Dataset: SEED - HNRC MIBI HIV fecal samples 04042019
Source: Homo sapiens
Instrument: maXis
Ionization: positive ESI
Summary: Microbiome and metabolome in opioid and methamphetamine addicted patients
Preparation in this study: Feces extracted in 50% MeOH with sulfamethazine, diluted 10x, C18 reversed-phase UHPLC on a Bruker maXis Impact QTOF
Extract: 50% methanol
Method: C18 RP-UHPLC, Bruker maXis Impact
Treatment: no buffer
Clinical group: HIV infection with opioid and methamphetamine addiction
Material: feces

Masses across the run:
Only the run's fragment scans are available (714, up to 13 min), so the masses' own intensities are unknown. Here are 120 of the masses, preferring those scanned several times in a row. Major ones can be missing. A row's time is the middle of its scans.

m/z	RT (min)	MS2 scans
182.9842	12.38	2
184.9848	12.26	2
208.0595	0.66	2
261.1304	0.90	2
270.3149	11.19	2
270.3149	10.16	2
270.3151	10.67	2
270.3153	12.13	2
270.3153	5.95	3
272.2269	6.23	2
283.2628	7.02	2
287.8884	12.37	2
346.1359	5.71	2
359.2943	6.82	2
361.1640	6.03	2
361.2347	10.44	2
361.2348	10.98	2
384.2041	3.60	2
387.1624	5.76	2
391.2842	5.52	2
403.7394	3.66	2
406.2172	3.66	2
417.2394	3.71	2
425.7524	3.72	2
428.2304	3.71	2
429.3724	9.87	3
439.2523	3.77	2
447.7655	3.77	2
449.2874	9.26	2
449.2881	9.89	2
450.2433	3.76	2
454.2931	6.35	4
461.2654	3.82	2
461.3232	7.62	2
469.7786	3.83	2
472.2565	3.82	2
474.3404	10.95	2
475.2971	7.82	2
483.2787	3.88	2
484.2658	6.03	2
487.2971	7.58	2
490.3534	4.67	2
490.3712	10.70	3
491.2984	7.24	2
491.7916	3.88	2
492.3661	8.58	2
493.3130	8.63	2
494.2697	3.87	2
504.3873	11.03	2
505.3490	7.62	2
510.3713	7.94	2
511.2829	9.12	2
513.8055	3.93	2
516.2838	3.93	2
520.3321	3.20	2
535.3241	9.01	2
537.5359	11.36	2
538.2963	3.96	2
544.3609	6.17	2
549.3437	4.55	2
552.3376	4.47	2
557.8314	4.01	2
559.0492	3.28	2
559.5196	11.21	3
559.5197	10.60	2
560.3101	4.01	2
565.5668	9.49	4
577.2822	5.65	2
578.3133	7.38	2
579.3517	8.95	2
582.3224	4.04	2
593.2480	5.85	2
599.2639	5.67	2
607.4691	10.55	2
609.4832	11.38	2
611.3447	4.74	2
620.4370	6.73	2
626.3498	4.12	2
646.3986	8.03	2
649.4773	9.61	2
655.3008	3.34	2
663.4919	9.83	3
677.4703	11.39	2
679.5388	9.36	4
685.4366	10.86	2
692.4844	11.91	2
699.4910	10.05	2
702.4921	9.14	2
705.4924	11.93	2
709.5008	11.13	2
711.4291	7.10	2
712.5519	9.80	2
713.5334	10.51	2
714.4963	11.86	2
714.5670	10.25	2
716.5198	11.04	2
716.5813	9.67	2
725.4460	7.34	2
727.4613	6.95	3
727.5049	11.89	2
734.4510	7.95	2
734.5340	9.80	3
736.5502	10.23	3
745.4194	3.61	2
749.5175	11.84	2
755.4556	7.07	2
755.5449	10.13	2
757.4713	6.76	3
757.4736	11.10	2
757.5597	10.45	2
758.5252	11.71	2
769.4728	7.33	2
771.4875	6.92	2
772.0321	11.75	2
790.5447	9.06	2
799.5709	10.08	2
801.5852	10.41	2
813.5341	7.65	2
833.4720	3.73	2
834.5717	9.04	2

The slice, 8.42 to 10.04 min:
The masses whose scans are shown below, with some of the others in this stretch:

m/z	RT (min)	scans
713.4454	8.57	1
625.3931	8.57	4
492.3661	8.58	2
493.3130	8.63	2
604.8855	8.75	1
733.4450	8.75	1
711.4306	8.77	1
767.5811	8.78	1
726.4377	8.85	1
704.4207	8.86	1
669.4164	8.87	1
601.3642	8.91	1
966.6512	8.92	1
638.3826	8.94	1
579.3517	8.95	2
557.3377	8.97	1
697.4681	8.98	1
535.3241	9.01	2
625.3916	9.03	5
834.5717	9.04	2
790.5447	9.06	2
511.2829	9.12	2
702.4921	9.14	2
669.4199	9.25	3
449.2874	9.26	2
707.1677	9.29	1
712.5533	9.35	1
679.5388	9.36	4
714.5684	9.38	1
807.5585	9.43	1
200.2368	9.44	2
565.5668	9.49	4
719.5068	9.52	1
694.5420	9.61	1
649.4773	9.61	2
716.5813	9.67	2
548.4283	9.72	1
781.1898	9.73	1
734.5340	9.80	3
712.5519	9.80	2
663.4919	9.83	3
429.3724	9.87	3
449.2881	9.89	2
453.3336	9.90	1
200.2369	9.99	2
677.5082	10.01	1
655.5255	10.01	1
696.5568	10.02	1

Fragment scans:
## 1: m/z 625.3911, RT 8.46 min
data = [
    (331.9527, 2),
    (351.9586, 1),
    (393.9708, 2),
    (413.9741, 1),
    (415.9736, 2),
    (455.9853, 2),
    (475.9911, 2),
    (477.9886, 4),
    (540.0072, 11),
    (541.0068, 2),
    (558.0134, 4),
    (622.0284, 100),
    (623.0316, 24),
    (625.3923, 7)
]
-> Best ion formula, uncertain: C34H57O10+. The call may need more than this one scan. Much of the strong signal is not assigned to this ion.

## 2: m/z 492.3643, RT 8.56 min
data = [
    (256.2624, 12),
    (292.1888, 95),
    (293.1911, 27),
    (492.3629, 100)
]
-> Best ion formula, uncertain: C27H51NNaO5+. A better scan would help confirm this.

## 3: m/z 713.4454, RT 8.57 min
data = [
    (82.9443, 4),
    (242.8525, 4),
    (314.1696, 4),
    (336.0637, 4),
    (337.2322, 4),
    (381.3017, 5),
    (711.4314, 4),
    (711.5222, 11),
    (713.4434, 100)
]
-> Best ion formula, uncertain: C36H66NaO12+. This ion alone may not settle the call.

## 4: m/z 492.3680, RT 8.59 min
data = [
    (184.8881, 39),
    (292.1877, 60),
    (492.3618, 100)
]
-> Likely formula C27H51NO5 ([M+Na]+, ion C27H51NNaO5+). Likely class: Carboxylic acids and derivatives. A better scan would help confirm this.
Peaks: m/z 292.1877 C15H27NNaO3+; m/z 492.3618 C27H51NNaO5+ (precursor)

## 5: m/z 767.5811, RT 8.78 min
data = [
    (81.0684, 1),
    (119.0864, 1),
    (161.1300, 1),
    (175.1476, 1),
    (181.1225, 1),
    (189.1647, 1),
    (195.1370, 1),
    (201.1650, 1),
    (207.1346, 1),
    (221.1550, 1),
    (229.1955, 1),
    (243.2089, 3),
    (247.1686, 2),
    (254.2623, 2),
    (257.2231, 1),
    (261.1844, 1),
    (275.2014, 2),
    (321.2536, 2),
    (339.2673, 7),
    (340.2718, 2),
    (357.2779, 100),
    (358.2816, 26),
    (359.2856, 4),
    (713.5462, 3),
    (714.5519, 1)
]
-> Likely formula C48H78O7 ([M+H]+, ion C48H79O7+).
Ranked candidates for C48H78O7 [M+H]+: CC(CCC(=O)OC1CCC2(C)C(C1)CC(O)C1C2CCC2(C)C(C(C)CCC(=O)O)CCC12)C1CCC2C3C(O)CC4CC(O)CCC4(C)C3CCC12C, p=12%; CC(CCC(=O)OC1CCC2(C)C(CCC3C2CC(O)C2(C)C(C(C)CCC(=O)O)CCC32)C1)C1CCC2C3CCC4CC(O)CCC4(C)C3CC(O)C12C, p=8%; CC(CCC(=O)O)C1CCC2C3C(O)CC4CC(OC(=O)CCC(C)C5CCC6C7CCC8CC(O)CCC8(C)C7CC(O)C56C)CCC4(C)C3CCC12C, p=3%; CC(CCC(=O)OC1CCC2(C)C(C1)CC(O)C1C2CCC2(C)C(C(C)CCC(=O)O)CCC12)C1CCC2C3CC(O)C4CC(O)CCC4(C)C3CCC12C, p=3%; CC(CCC(=O)OC1CC2CC(O)CCC2(C)C2CCC3(C)C(C(C)CCC(=O)O)CCC3C12)C1CCC2C3C(O)CC4CC(O)CCC4(C)C3CCC12C, p=3%; other, p=71%
Peaks: m/z 339.2673 C24H35O+; m/z 357.2779 C24H37O2+

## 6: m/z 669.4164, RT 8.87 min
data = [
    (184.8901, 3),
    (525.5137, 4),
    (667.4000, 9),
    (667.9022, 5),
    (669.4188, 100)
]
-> Best ion formula, uncertain: C34H62NaO11+. This ion alone may not settle the call.

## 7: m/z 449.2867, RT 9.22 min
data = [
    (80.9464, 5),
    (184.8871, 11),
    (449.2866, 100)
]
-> Composition C24H42NaO6+; not identified further. This ion alone may not settle the call.

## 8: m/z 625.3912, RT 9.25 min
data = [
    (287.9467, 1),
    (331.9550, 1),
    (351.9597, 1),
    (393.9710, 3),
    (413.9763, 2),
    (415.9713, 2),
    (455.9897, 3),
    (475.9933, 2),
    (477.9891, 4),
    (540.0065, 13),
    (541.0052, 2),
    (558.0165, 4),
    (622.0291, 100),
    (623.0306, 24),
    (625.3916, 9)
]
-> Best ion formula, uncertain: C32H58NaO10+. This ion alone may not settle the call. Much of the strong signal is not assigned to this ion.

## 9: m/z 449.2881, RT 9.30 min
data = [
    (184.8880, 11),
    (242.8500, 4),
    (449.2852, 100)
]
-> Composition C24H42NaO6+; not identified further. This ion alone may not settle the call.

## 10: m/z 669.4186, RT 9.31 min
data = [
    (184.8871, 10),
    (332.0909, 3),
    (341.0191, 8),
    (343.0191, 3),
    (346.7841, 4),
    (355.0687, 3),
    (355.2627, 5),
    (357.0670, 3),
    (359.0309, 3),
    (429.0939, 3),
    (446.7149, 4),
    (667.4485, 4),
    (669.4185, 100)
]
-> Reads as siloxane background ion. A better scan would help confirm this.

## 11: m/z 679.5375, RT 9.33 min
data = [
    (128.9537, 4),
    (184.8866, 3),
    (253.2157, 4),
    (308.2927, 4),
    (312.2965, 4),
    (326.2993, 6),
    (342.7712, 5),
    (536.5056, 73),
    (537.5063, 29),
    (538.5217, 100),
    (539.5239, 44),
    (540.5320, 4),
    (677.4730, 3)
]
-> Lipid PE-Cer 34:0;O3 (C36H75N2O7P, [M+H]+); chains and positions are not fixed.
Peaks: m/z 253.2157 C16H29O2+; m/z 308.2927 C20H38NO+; m/z 540.5320 C34H70NO3+ (loss of C2H6NO4P)

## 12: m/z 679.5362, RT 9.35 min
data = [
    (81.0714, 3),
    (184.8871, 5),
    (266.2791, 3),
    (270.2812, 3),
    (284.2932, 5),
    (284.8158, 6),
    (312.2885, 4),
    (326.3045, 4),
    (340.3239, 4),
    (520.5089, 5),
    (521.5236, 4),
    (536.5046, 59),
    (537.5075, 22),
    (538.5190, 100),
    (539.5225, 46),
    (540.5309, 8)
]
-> Lipid PE-Cer 34:0;O3 (C36H75N2O7P, [M+H]+); chains and positions are not fixed.
Peaks: m/z 284.2932 C18H38NO+; m/z 520.5089 C34H66NO2+; m/z 538.5190 C34H68NO3+ (loss of C2H8NO4P); m/z 540.5309 C34H70NO3+ (loss of C2H6NO4P)

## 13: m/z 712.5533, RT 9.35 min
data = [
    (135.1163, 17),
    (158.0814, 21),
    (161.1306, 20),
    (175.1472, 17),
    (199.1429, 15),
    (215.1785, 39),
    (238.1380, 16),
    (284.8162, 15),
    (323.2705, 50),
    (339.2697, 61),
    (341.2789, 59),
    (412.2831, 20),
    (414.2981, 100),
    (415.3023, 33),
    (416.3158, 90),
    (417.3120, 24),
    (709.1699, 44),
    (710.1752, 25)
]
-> Tentatively CCCCCC=CCC=CCCCCCCCC(=O)OC1CCC2(C)C(CCC3C2CC(O)C2(C)C(C(C)CCC(=O)NCC(=O)O)CCC32)C1 or a related isomer (C44H73NO6, [M+H]+). Likely class: Steroids and steroid derivatives. A better scan would help confirm this.
Peaks: m/z 135.1163 C10H15+; m/z 158.0814 C7H12NO3+; m/z 175.1472 C13H19+; m/z 215.1785 C16H23+; m/z 323.2705 C24H35+; m/z 412.2831 C26H38NO3+; m/z 414.2981 C26H40NO3+; m/z 416.3158 C26H42NO3+

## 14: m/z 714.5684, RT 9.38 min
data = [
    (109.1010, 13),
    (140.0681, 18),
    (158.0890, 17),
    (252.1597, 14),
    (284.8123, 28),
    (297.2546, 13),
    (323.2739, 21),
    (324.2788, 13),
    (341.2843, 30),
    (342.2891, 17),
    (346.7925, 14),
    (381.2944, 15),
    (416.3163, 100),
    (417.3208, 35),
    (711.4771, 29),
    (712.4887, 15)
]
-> Best ion formula, uncertain: C44H76NO6+. This ion alone may not settle the call.
Peaks: m/z 109.1010 C8H13+; m/z 252.1597 C14H22NO3+; m/z 324.2788 C24H36+•; m/z 341.2843 C24H37O+; m/z 342.2891 C24H38O+•; m/z 416.3163 C26H42NO3+

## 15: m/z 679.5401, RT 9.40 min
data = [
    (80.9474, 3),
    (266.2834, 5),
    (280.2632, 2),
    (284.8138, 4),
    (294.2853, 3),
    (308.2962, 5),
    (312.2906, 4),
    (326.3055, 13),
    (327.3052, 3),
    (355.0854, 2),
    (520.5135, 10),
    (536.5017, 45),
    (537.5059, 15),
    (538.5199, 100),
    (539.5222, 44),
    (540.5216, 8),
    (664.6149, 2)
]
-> Lipid PE-Cer 34:0;O3 (C36H75N2O7P, [M+H]+); chains and positions are not fixed.
Peaks: m/z 266.2834 C18H36N+; m/z 326.3055 C20H40NO2+; m/z 536.5017 C34H66NO3+; m/z 538.5199 C34H68NO3+ (loss of C2H8NO4P)

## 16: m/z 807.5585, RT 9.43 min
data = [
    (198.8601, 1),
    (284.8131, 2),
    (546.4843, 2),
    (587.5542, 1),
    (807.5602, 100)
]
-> Composition C44H80NaO11+; not identified further. This ion alone may not settle the call.

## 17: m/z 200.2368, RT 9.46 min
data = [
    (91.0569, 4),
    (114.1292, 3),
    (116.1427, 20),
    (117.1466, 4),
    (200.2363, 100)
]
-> Composition C13H30N+; not identified further. Likely class: Organonitrogen compounds.
Peaks: m/z 116.1427 C7H18N+ (loss of C6H12); m/z 200.2363 C13H30N+ (precursor)

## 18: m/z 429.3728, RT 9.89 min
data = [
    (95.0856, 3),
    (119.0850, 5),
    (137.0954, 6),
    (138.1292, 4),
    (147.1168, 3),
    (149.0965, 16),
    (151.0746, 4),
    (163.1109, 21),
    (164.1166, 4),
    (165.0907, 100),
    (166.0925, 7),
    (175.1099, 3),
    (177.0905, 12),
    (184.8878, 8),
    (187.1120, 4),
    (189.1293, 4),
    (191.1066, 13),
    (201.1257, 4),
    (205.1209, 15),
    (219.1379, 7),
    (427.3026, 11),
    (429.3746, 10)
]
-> Composition C29H49O2+; not identified further. Likely class: Prenol lipids.
Ranked candidates for C29H48O2 [M+H]+: Cc1c(C)c2c(c(C)c1O)CCC(C)(C=CCC(C)CCCC(C)CCCC(C)C)O2, p=26%; other, p=74%
Peaks: m/z 119.0850 C9H11+; m/z 137.0954 C9H13O+; m/z 149.0965 C10H13O+; m/z 163.1109 C11H15O+; m/z 165.0907 C10H13O2+; m/z 177.0905 C11H13O2+; m/z 191.1066 C12H15O2+; m/z 205.1209 C13H17O2+; m/z 219.1379 C14H19O2+; m/z 429.3746 C29H49O2+ (precursor)

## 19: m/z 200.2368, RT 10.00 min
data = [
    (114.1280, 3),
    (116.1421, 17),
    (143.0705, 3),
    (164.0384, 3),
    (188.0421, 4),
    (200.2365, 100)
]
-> Composition C13H30N+; not identified further. Likely class: Organonitrogen compounds.
Peaks: m/z 114.1280 C7H16N+ (loss of C6H14); m/z 116.1421 C7H18N+ (loss of C6H12); m/z 200.2365 C13H30N+ (precursor)

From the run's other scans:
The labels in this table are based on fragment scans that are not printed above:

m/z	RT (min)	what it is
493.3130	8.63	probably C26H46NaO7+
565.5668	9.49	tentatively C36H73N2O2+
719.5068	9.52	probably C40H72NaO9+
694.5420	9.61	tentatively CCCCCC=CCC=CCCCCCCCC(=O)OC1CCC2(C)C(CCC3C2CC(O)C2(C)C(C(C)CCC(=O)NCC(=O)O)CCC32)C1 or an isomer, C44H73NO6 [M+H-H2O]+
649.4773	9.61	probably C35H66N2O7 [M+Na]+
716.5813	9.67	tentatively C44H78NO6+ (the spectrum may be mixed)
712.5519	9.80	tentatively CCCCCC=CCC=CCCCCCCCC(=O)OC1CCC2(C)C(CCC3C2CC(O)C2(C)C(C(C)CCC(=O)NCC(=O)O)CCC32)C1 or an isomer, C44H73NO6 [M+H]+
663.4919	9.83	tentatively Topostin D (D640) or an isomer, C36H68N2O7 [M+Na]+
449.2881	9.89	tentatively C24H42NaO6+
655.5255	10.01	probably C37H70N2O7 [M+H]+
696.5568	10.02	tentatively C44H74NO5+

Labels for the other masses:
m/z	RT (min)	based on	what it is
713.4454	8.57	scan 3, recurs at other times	tentatively C36H66NaO12+ (perhaps background, or a peak's tail)
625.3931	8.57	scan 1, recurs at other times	tentatively C34H57O10+ (the spectrum may be mixed) (perhaps background, or a peak's tail)
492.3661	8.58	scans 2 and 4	probably C27H51NO5 [M+Na]+
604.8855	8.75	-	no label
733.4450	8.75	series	likely an ethoxylated polymer, one of a series 44.026 Da apart in neutral mass
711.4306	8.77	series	likely an ethoxylated polymer, one of a series 44.026 Da apart in neutral mass
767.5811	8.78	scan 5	probably C48H78O7 [M+H]+
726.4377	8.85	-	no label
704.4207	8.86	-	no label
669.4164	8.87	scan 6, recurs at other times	tentatively C34H62NaO11+ (perhaps background, or a peak's tail)
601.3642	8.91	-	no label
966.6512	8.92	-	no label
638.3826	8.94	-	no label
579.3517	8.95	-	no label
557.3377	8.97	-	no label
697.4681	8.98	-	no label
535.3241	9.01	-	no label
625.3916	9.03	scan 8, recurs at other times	tentatively C32H58NaO10+ (the spectrum may be mixed) (perhaps background, or a peak's tail)
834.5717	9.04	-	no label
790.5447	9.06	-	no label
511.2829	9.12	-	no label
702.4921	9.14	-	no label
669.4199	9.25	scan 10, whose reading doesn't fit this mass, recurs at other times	no label (perhaps background, or a peak's tail)
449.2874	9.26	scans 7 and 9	probably C24H42NaO6+
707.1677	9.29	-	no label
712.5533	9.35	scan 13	tentatively CCCCCC=CCC=CCCCCCCCC(=O)OC1CCC2(C)C(CCC3C2CC(O)C2(C)C(C(C)CCC(=O)NCC(=O)O)CCC32)C1 or an isomer, C44H73NO6 [M+H]+
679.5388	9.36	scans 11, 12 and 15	PE-Cer 34:0;O3, C36H75N2O7P [M+H]+
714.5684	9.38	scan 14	tentatively C44H76NO6+
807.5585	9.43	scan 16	probably C44H80NaO11+
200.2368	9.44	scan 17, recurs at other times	C13H30N+ (perhaps background, or a peak's tail)
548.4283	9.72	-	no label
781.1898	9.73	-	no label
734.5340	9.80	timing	probably [M+Na]+ of the molecule that gives 712.5519 (C44H73NO6)
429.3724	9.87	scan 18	C29H49O2+
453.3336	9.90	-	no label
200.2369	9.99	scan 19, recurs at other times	C13H30N+ (perhaps background, or a peak's tail)
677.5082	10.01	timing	probably [M+Na]+ of the molecule that gives 655.5255 (C37H70N2O7)

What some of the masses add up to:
- At 9.80 min, 2 masses probably come from one molecule, tentatively CCCCCC=CCC=CCCCCCCCC(=O)OC1CCC2(C)C(CCC3C2CC(O)C2(C)C(C(C)CCC(=O)NCC(=O)O)CCC32)C1 or an isomer (C44H73NO6): 712.5519 [M+H]+ and 734.5340 [M+Na]+.
- At 10.01 min, 2 masses probably come from one molecule, C37H70N2O7: 655.5255 [M+H]+ and 677.5082 [M+Na]+.